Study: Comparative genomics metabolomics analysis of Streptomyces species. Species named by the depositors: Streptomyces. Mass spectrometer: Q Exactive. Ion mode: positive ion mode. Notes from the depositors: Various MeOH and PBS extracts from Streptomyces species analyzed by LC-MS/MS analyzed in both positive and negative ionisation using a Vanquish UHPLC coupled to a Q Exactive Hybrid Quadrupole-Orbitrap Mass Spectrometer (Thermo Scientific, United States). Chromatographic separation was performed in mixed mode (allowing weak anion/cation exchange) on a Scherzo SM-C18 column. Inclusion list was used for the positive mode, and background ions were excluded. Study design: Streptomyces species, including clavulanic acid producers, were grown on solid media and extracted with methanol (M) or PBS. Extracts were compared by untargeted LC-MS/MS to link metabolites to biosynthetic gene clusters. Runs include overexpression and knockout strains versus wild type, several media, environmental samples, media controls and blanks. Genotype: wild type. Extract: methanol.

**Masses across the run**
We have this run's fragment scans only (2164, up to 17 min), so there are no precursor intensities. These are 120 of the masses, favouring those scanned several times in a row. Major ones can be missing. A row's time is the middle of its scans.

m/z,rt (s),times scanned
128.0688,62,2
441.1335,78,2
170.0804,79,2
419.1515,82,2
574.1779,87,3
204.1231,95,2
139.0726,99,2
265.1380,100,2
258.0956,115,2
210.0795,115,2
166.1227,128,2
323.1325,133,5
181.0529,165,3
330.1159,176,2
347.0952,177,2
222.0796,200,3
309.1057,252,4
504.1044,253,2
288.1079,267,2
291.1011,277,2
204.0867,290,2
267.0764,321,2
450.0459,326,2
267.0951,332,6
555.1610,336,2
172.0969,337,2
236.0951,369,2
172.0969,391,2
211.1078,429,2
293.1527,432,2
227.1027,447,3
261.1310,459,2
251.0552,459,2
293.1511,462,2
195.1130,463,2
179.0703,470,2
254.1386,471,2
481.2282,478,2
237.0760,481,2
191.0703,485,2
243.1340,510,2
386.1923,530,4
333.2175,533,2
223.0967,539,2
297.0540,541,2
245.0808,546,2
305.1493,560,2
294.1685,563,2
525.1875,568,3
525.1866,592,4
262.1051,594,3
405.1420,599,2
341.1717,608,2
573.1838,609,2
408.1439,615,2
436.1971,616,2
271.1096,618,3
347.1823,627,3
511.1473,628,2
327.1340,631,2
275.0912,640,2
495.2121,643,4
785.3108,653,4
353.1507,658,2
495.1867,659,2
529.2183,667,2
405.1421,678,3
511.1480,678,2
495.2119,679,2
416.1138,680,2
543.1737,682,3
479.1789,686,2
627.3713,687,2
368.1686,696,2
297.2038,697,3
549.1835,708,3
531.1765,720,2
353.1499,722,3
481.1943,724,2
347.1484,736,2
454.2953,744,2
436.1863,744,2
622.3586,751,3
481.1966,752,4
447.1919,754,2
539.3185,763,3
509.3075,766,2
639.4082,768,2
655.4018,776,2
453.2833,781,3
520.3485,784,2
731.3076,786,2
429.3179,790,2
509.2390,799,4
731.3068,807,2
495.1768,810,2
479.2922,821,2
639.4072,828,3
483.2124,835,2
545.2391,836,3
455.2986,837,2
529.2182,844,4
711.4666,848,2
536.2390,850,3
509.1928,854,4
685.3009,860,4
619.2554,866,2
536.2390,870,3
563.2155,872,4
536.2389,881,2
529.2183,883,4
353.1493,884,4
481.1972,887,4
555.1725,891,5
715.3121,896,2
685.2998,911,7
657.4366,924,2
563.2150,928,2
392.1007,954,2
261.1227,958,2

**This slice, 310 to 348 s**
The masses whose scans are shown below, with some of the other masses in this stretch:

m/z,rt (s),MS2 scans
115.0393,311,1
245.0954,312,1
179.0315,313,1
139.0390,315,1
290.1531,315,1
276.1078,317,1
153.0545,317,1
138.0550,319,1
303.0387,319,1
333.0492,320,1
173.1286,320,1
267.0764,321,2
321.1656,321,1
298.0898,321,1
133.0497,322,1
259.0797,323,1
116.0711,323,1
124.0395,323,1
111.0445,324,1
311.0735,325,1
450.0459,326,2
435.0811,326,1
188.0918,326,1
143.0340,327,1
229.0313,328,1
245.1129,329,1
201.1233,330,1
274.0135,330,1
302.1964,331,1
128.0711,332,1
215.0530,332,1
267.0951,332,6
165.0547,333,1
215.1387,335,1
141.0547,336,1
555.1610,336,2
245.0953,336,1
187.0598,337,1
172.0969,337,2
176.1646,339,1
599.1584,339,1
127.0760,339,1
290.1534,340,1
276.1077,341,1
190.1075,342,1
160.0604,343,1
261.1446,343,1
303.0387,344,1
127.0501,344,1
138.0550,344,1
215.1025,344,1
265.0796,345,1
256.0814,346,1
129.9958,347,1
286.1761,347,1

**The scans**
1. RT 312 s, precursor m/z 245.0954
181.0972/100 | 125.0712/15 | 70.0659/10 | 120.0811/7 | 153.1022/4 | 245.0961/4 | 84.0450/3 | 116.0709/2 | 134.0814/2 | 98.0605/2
Ion formula C10H17N2O3S+; adduct and structure open. Class: Carboxylic acids and derivatives.
Fragment ions: m/z 70.0659 C4H8N+ | m/z 120.0811 C8H10N+ | m/z 125.0712 C6H9N2O+ | m/z 153.1022 C8H13N2O+ (loss of C2H4O2S) | m/z 181.0972 C9H13N2O2+ (loss of CH4OS) | m/z 245.0961 C10H17N2O3S+ precursor

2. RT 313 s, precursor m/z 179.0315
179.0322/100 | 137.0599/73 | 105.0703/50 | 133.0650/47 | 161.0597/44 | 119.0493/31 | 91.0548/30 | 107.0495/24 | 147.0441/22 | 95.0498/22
Ion formula C7H8NaO4+; adduct and structure open. This ion alone may not settle the call. Much of the strong signal is not assigned to this ion.

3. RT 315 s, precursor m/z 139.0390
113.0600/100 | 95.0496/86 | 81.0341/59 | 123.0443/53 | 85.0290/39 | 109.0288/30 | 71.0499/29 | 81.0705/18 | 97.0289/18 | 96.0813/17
Losses from the precursor: CH2O to 109.0288, C2H2O to 97.0289, CO2 to 95.0496. By mass alone: 123.0443 C7H7O2+, 109.0288 C6H5O2+, 97.0289 C5H5O2+, 95.0496 C6H7O+, 85.0290 C4H5O2+, 81.0341 C5H5O+. No confident formula. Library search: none.

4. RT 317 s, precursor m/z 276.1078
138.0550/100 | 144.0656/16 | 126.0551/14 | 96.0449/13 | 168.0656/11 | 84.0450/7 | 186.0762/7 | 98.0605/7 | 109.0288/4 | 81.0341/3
Ion formula C11H18NO7+; adduct and structure open. Class: Organooxygen compounds.
Fragment ions: m/z 84.0450 C4H6NO+ | m/z 96.0449 C5H6NO+ | m/z 98.0605 C5H8NO+ | m/z 126.0551 C6H8NO2+ | m/z 138.0550 C7H8NO2+ | m/z 144.0656 C6H10NO3+ | m/z 168.0656 C8H10NO3+ | m/z 186.0762 C8H12NO4+ (loss of C3H6O3)

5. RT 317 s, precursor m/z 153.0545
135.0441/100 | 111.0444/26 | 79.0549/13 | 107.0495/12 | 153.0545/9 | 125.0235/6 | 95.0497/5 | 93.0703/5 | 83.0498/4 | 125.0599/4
C8H9O3+; most likely C8H8O3 as [M+H]+. No structure assigned.
Fragment ions: m/z 79.0549 C6H7+ (loss of C2H2O3) | m/z 95.0497 C6H7O+ (loss of C2H2O2) | m/z 107.0495 C7H7O+ (loss of CH2O2) | m/z 111.0444 C6H7O2+ (loss of C2H2O) | m/z 125.0235 C6H5O3+ (loss of C2H4) | m/z 135.0441 C8H7O2+ (loss of H2O) | m/z 153.0545 C8H9O3+ precursor

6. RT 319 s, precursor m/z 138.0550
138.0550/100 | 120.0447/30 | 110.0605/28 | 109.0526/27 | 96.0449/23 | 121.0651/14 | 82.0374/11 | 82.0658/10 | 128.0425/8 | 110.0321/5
Ion formula C7H8NO2+; adduct and structure open.
Fragment ions: m/z 82.0658 C5H8N+ (loss of C2O2) | m/z 96.0449 C5H6NO+ (loss of C2H2O) | m/z 109.0526 C6H7NO+• | m/z 110.0605 C6H8NO+ (loss of CO) | m/z 120.0447 C7H6NO+ (loss of H2O) | m/z 138.0550 C7H8NO2+ precursor

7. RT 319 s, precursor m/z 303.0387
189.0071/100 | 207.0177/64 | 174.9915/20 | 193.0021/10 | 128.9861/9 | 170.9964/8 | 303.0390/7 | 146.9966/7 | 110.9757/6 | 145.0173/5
Likely metal adduct ion.

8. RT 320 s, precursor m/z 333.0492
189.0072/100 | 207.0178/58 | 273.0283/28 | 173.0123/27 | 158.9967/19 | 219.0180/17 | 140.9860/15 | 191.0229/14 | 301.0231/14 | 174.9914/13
Likely metal adduct ion.

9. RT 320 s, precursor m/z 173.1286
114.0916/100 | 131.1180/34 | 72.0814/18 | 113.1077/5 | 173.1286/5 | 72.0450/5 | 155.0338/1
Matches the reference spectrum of N-(4-acetamidobutyl)acetamide. Formula C8H16N2O2, ion [M+H]+, structure CC(=O)NCCCCNC(C)=O. Class: Carboxylic acids and derivatives.
Fragment ions: m/z 72.0450 C3H6NO+ | m/z 72.0814 C4H10N+ | m/z 113.1077 C6H13N2+ (loss of C2H4O2) | m/z 114.0916 C6H12NO+ from *CCCCNC(C)=O | m/z 131.1180 C6H15N2O+ (loss of C2H2O) | m/z 173.1286 C8H17N2O2+ precursor

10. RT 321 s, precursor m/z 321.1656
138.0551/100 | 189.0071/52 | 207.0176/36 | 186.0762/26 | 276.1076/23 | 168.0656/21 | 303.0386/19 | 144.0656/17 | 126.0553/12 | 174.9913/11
Ion formula C13H25N2O7+; adduct and structure open. Class: Organooxygen compounds.
Fragment ions: m/z 126.0553 C6H8NO2+ | m/z 138.0551 C7H8NO2+ | m/z 144.0656 C6H10NO3+ | m/z 168.0656 C8H10NO3+ | m/z 186.0762 C8H12NO4+ | m/z 276.1076 C11H18NO7+ (loss of C2H7N)

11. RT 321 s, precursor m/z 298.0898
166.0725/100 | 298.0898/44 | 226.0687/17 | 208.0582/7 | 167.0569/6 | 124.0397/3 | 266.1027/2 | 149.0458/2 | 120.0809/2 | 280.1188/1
Ion formula C11H17NNaO7+; adduct and structure open. A better scan would help confirm this.

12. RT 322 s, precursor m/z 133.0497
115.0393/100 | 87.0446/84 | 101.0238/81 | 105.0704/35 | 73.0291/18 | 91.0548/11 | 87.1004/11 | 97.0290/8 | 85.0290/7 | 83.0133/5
C5H9O4+; most likely C5H8O4 as [M+H]+. No structure assigned.
Ranked candidates for C5H8O4 [M+H]+: 4-Methoxy-4-oxobutanoic acid, COC(=O)CCC(=O)O 0.18 | Glutaric acid, O=C(O)CCCC(=O)O 0.04 | other 0.78
Fragment ions: m/z 73.0291 C3H5O2+ (loss of C2H4O2) | m/z 83.0133 C4H3O2+ | m/z 85.0290 C4H5O2+ (loss of CH4O2) | m/z 87.0446 C4H7O2+ (loss of CH2O2) | m/z 97.0290 C5H5O2+ (loss of 2 H2O) | m/z 101.0238 C4H5O3+ (loss of CH4O) | m/z 115.0393 C5H7O3+ (loss of H2O)

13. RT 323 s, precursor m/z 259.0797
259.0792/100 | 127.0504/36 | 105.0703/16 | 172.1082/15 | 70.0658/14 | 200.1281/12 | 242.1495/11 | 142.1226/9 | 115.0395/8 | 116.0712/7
By mass alone: 127.0504 C5H7N2O2+, 116.0712 C5H10NO2+, 115.0395 C5H7O3+, 105.0703 C8H9+. No confident formula. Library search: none.

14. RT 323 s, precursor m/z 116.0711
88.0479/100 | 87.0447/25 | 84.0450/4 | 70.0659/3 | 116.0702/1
Ion formula C5H10NO2+; adduct and structure open. A better scan would help confirm this. Much of the strong signal is not assigned to this ion.

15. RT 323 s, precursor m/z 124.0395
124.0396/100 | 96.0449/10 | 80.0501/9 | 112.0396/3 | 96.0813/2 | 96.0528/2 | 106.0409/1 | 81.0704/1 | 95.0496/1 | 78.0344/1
[M+H]+ of C6H5NO2; probably nicotinic acid, O=C(O)c1cccnc1 or a near isomer. Class: Pyridines and derivatives.
Ranked candidates for C6H5NO2 [M+H]+: nicotinic acid, O=C(O)c1cccnc1 0.37 | Isonicotinic acid, O=C(O)c1ccncc1 0.07 | 1,4-dihydrofuro[3,4-b]pyrrol-6-one, O=C1OCc2cc[nH]c21 0.03 | other 0.53
Fragment ions: m/z 78.0344 C5H4N+ (loss of CH2O2) | m/z 80.0501 C5H6N+ (loss of CO2) | m/z 96.0449 C5H6NO+ (loss of CO) | m/z 124.0396 C6H6NO2+ precursor

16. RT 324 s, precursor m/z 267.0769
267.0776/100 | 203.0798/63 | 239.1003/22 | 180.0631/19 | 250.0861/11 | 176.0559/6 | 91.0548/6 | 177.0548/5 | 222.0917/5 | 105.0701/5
By mass alone: 105.0701 C8H9+, 91.0548 C7H7+. No confident formula. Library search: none.

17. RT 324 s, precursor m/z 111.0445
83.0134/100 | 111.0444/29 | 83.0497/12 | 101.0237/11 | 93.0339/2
Ion formula probably C6H7O2+.
Fragment ions: m/z 83.0134 C4H3O2+ (loss of C2H4) | m/z 83.0497 C5H7O+ (loss of CO) | m/z 111.0444 C6H7O2+ precursor

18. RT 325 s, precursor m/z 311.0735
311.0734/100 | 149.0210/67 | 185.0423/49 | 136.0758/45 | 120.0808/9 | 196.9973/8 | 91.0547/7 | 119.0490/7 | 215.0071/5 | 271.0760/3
Losses from the precursor: C6H10O5 to 149.0210. By mass alone: 136.0758 C8H10NO+, 120.0808 C8H10N+, 119.0490 C8H7O+, 91.0547 C7H7+. Commonly read as 136.0758 (tyrosine immonium), though other structures fit. Ranked ion formulas (unconfirmed): C10H19N2O5S2+, score 0.34. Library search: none.

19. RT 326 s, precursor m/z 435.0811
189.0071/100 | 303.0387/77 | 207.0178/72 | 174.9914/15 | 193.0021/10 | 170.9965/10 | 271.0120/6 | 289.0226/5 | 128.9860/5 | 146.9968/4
Likely metal adduct ion.

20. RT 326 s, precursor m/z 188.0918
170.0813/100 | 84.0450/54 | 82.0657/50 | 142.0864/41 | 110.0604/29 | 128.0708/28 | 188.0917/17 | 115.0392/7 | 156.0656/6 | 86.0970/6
C8H14NO4+; most likely C8H13NO4 as [M+H]+. No structure assigned.
Fragment ions: m/z 82.0657 C5H8N+ | m/z 84.0450 C4H6NO+ | m/z 86.0970 C5H12N+ | m/z 110.0604 C6H8NO+ (loss of C2H6O3) | m/z 115.0392 C5H7O3+ (loss of C3H7NO) | m/z 128.0708 C6H10NO2+ (loss of C2H4O2) | m/z 142.0864 C7H12NO2+ (loss of CH2O2) | m/z 156.0656 C7H10NO3+ (loss of CH4O) | m/z 170.0813 C8H12NO3+ (loss of H2O) | m/z 188.0917 C8H14NO4+ precursor

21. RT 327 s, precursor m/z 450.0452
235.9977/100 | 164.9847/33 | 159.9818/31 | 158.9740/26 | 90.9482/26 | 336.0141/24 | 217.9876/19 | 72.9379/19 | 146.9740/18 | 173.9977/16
Likely inorganic or metal-containing ion.

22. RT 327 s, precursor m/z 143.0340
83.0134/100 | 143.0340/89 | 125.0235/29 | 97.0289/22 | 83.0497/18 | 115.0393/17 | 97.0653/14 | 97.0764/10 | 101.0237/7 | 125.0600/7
Ion formula C6H7O4+; adduct and structure open.
Fragment ions: m/z 83.0134 C4H3O2+ (loss of C2H4O2) | m/z 97.0289 C5H5O2+ (loss of CH2O2) | m/z 101.0237 C4H5O3+ (loss of C2H2O) | m/z 115.0393 C5H7O3+ (loss of CO) | m/z 125.0235 C6H5O3+ (loss of H2O) | m/z 143.0340 C6H7O4+ precursor

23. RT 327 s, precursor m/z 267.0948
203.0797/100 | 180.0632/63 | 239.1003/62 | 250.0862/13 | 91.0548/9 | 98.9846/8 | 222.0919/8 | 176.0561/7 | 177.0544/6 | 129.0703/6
C10H16N2NaO5+; most likely C10H16N2O5 as [M+Na]+. No structure assigned. Class: Carboxylic acids and derivatives. This ion alone may not settle the call.
Fragment ions: m/z 91.0548 C7H7+ | m/z 129.0703 C10H9+ | m/z 176.0561 C6H10NO5+ (loss of C4H6NNa) | m/z 177.0544 C10H9O3+ | m/z 180.0632 C7H11NNaO3+ (loss of C3H5NO2) | m/z 203.0797 C9H12N2NaO2+ (loss of CH2O2 + H2O) | m/z 239.1003 C9H16N2NaO4+ (loss of CO)

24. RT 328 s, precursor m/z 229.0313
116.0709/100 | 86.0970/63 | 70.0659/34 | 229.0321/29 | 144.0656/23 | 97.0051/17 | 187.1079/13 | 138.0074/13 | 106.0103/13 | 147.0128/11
No confident formula. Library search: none.

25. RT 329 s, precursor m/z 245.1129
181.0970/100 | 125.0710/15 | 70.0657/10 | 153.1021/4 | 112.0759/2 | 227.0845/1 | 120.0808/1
Elutes with scan 23, and the two masses fit one molecule, C10H16N2O5, as [M+Na]+ there and [M+H]+ here. The ion is then C10H17N2O5+.
Fragment ions: m/z 70.0657 C4H8N+ | m/z 125.0710 C6H9N2O+ | m/z 153.1021 C8H13N2O+ (loss of C2H4O4) | m/z 181.0970 C9H13N2O2+ (loss of CH2O2 + H2O)

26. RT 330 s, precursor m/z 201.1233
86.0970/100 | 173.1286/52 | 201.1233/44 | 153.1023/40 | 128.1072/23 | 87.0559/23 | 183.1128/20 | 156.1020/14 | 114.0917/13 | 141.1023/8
C9H17N2O3+; most likely C9H16N2O3 as [M+H]+. No structure assigned.
Fragment ions: m/z 86.0970 C5H12N+ | m/z 87.0559 C3H7N2O+ | m/z 114.0917 C6H12NO+ (loss of C3H5NO2) | m/z 128.1072 C7H14NO+ (loss of C2H3NO2) | m/z 141.1023 C7H13N2O+ (loss of C2H4O2) | m/z 153.1023 C8H13N2O+ (loss of CH4O2) | m/z 156.1020 C8H14NO2+ (loss of CH3NO) | m/z 173.1286 C8H17N2O2+ (loss of CO) | m/z 183.1128 C9H15N2O2+ (loss of H2O) | m/z 201.1233 C9H17N2O3+ precursor

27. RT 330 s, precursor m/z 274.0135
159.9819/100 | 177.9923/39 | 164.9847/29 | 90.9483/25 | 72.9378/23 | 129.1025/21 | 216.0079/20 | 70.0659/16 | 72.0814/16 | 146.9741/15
Likely inorganic or metal-containing ion.

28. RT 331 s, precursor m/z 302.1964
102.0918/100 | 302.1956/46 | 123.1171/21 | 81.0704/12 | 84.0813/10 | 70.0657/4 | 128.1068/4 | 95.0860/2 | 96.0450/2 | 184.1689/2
Tentatively CC1(C)CC(OC(=O)CCC(=O)O)CC(C)(C)N1CCO (C15H27NO5, [M+H]+).
Ranked candidates for C15H27NO5 [M+H]+: CC1(C)CC(OC(=O)CCC(=O)O)CC(C)(C)N1CCO 0.64 | CC1(C)CC(O)CC(C)(C)N1CCOC(=O)CCC(=O)O 0.05 | CCON1C(C)(C)CC(OC(=O)CCC(=O)O)CC1(C)C 0.04 | CC(O)N1C(C)(C)CC(OC(=O)CCC(=O)O)CC1(C)C 0.03 | other 0.24
Fragment ions: m/z 70.0657 C4H8N+ | m/z 81.0704 C6H9+ | m/z 84.0813 C5H10N+ | m/z 102.0918 C5H12NO+ | m/z 123.1171 C9H15+ | m/z 128.1068 C7H14NO+ | m/z 302.1956 C15H28NO5+ precursor

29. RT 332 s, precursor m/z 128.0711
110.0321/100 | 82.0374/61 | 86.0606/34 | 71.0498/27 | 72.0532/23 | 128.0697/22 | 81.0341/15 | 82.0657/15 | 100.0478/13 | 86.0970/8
Ion formula C6H10NO2+; adduct and structure open.

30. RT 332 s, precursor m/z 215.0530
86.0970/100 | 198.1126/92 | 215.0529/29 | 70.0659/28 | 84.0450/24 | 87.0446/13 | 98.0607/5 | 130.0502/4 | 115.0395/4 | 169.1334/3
By mass alone: 87.0446 C4H7O2+, 84.0450 C4H6NO+. Commonly read as 84.0450 (glutamate or glutamine fragment), though other structures fit. No confident formula. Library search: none.

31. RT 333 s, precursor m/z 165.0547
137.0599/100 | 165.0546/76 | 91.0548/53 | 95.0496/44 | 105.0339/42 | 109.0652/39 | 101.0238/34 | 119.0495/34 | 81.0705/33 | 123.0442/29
Ion formula C9H9O3+; adduct and structure open.
Fragment ions: m/z 81.0705 C6H9+ (loss of C3O3) | m/z 91.0548 C7H7+ (loss of C2H2O3) | m/z 95.0496 C6H7O+ (loss of C3H2O2) | m/z 101.0238 C4H5O3+ (loss of C5H4) | m/z 105.0339 C7H5O+ (loss of C2H4O2) | m/z 109.0652 C7H9O+ (loss of C2O2) | m/z 119.0495 C8H7O+ (loss of CH2O2) | m/z 123.0442 C7H7O2+ (loss of C2H2O) | m/z 137.0599 C8H9O2+ (loss of CO) | m/z 165.0546 C9H9O3+ precursor

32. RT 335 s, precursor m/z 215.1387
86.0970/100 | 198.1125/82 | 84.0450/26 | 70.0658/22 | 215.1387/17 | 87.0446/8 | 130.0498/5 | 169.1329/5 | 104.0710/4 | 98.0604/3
C10H19N2O3+; most likely C10H18N2O3 as [M+H]+. No structure assigned. Class: Carboxylic acids and derivatives.
Ranked candidates for C10H18N2O3 [M+H]+: 2-amino-5-oxo-5-piperidin-1-ylpentanoic acid, NC(CCC(=O)N1CCCCC1)C(=O)O (in silico) 0.13 | other 0.87
Fragment ions: m/z 70.0658 C4H8N+ | m/z 84.0450 C4H6NO+ | m/z 86.0970 C5H12N+ | m/z 87.0446 C4H7O2+ | m/z 130.0498 C5H8NO3+ (loss of C5H11N) | m/z 198.1125 C10H16NO3+ (loss of NH3) | m/z 215.1387 C10H19N2O3+ precursor

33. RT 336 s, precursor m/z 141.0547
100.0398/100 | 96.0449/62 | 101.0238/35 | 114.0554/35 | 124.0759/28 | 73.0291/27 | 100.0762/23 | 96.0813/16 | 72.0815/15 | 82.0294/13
Ion formula C7H9O3+; adduct and structure open. A better scan would help confirm this. Much of the strong signal is not assigned to this ion.

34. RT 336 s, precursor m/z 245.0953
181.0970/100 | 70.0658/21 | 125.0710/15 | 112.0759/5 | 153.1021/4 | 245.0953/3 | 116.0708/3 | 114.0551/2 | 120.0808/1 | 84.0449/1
C10H17N2O3S+; most likely C10H16N2O3S as [M+H]+. No structure assigned. Class: Carboxylic acids and derivatives.
Ranked candidates for C10H16N2O3S [M+H]+: Cyclo(L-Pro-OMet), C[S+]([O-])CCC1NC(=O)C2CCCN2C1=O 0.39 | other 0.61
Fragment ions: m/z 70.0658 C4H8N+ | m/z 112.0759 C6H10NO+ | m/z 125.0710 C6H9N2O+ | m/z 153.1021 C8H13N2O+ (loss of C2H4O2S) | m/z 181.0970 C9H13N2O2+ (loss of CH4OS) | m/z 245.0953 C10H17N2O3S+ precursor

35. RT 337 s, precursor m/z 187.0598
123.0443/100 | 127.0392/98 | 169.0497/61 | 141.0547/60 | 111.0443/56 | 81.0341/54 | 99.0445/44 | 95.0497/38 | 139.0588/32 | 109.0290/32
Formula C8H10O5 ([M+H]+), rings plus double bonds: 4. No structure assigned.
Fragment ions: m/z 81.0341 C5H5O+ | m/z 95.0497 C6H7O+ (loss of C2H4O4) | m/z 99.0445 C5H7O2+ (loss of C3H4O3) | m/z 109.0290 C6H5O2+ (loss of C2H6O3) | m/z 111.0443 C6H7O2+ (loss of C2H4O3) | m/z 123.0443 C7H7O2+ (loss of CH2O2 + H2O) | m/z 127.0392 C6H7O3+ (loss of C2H4O2) | m/z 141.0547 C7H9O3+ (loss of CH2O2) | m/z 169.0497 C8H9O4+ (loss of H2O)

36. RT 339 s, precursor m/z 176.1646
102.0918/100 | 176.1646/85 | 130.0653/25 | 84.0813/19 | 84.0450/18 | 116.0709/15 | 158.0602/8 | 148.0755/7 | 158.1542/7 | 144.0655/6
Ion formula C9H22NO2+; adduct and structure open.
Fragment ions: m/z 84.0813 C5H10N+ | m/z 102.0918 C5H12NO+ (loss of C4H10O) | m/z 158.1542 C9H20NO+ (loss of H2O) | m/z 176.1646 C9H22NO2+ precursor

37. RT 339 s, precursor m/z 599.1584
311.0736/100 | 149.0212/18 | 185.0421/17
Ion formula C24H32NaO16+; adduct and structure open.
Fragment ions: m/z 149.0212 C6H6NaO3+ | m/z 185.0421 C6H10NaO5+ | m/z 311.0736 C12H16NaO8+

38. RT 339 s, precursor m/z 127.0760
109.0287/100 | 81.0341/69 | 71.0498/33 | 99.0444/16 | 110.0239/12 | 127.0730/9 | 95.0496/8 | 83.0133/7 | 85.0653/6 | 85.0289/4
Losses from the precursor: C2H4 to 99.0444, C2H6O to 81.0341. By mass alone: 99.0444 C5H7O2+, 95.0496 C6H7O+, 85.0653 C5H9O+, 83.0133 C4H3O2+, 81.0341 C5H5O+, 71.0498 C4H7O+. No confident formula. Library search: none.

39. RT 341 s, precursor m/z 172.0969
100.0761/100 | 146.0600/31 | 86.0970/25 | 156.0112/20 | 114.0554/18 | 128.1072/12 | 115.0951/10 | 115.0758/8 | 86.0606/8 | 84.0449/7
Ion formula C8H14NO3+; adduct and structure open.
Fragment ions: m/z 84.0449 C4H6NO+ (loss of C4H8O2) | m/z 86.0606 C4H8NO+ (loss of C4H6O2) | m/z 86.0970 C5H12N+ (loss of C3H2O3) | m/z 100.0761 C5H10NO+ (loss of C3H4O2) | m/z 114.0554 C5H8NO2+ (loss of C3H6O) | m/z 115.0758 C6H11O2+ (loss of C2H3NO) | m/z 128.1072 C7H14NO+ (loss of CO2)

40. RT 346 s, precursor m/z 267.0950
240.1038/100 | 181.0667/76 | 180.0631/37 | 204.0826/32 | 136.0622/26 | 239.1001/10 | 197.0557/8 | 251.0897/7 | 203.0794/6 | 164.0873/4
Ion formula C10H16N2NaO5+; adduct and structure open. This ion alone may not settle the call. Much of the strong signal is not assigned to this ion.

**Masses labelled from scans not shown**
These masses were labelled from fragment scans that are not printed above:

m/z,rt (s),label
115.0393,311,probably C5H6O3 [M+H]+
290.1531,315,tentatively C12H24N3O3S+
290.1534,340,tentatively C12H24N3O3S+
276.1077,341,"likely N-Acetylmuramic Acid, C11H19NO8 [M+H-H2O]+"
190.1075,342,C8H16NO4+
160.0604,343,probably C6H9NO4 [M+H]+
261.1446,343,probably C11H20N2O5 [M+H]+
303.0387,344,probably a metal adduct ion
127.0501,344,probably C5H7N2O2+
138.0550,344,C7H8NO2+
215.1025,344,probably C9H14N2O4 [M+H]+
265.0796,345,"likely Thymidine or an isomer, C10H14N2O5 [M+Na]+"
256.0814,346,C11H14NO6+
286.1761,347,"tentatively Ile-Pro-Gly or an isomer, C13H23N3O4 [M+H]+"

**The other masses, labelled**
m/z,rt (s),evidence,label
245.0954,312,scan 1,C10H17N2O3S+
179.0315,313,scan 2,probably C7H8NaO4+ (the spectrum may be mixed)
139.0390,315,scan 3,unknown
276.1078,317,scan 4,C11H18NO7+
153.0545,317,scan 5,probably C8H8O3 [M+H]+
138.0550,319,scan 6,C7H8NO2+
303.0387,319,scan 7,probably a metal adduct ion
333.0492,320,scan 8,probably a metal adduct ion
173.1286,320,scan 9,"putatively N-(4-acetamidobutyl)acetamide, C8H16N2O2 [M+H]+"
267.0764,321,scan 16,unknown
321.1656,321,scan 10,C13H25N2O7+
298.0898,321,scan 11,probably C11H17NNaO7+
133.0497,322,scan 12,probably C5H8O4 [M+H]+
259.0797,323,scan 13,unknown
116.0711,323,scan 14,probably C5H10NO2+ (the spectrum may be mixed)
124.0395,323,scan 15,"likely nicotinic acid or an isomer, C6H5NO2 [M+H]+"
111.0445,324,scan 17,tentatively C6H7O2+
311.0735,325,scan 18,unknown
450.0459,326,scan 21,probably an inorganic or metal-containing ion
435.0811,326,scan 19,probably a metal adduct ion
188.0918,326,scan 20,probably C8H13NO4 [M+H]+
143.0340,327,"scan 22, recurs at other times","C6H7O4+ (perhaps background, or a peak's tail)"
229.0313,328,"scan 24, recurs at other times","unknown (perhaps background, or a peak's tail)"
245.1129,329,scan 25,probably C10H16N2O5 [M+H]+
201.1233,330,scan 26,probably C9H16N2O3 [M+H]+
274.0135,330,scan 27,probably an inorganic or metal-containing ion
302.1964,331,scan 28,"tentatively CC1(C)CC(OC(=O)CCC(=O)O)CC(C)(C)N1CCO, C15H27NO5 [M+H]+, usually a lab contaminant"
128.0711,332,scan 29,probably C6H10NO2+
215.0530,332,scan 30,unknown
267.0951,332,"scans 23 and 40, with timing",probably [M+Na]+ of the molecule that gives 245.1129 (C10H16N2O5)
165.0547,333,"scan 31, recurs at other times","C9H9O3+ (perhaps background, or a peak's tail)"
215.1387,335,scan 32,probably C10H18N2O3 [M+H]+
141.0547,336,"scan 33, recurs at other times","probably C7H9O3+ (the spectrum may be mixed) (perhaps background, or a peak's tail)"
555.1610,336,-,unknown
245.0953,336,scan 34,probably C10H16N2O3S [M+H]+
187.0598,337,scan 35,probably C8H10O5 [M+H]+
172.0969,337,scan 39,C8H14NO3+
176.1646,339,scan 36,C9H22NO2+
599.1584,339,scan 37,C24H32NaO16+
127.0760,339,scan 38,unknown
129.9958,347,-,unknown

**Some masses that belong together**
- At 329 s, 2 masses probably come from one molecule, C10H16N2O5: 245.1129 [M+H]+ and 267.0951 [M+Na]+.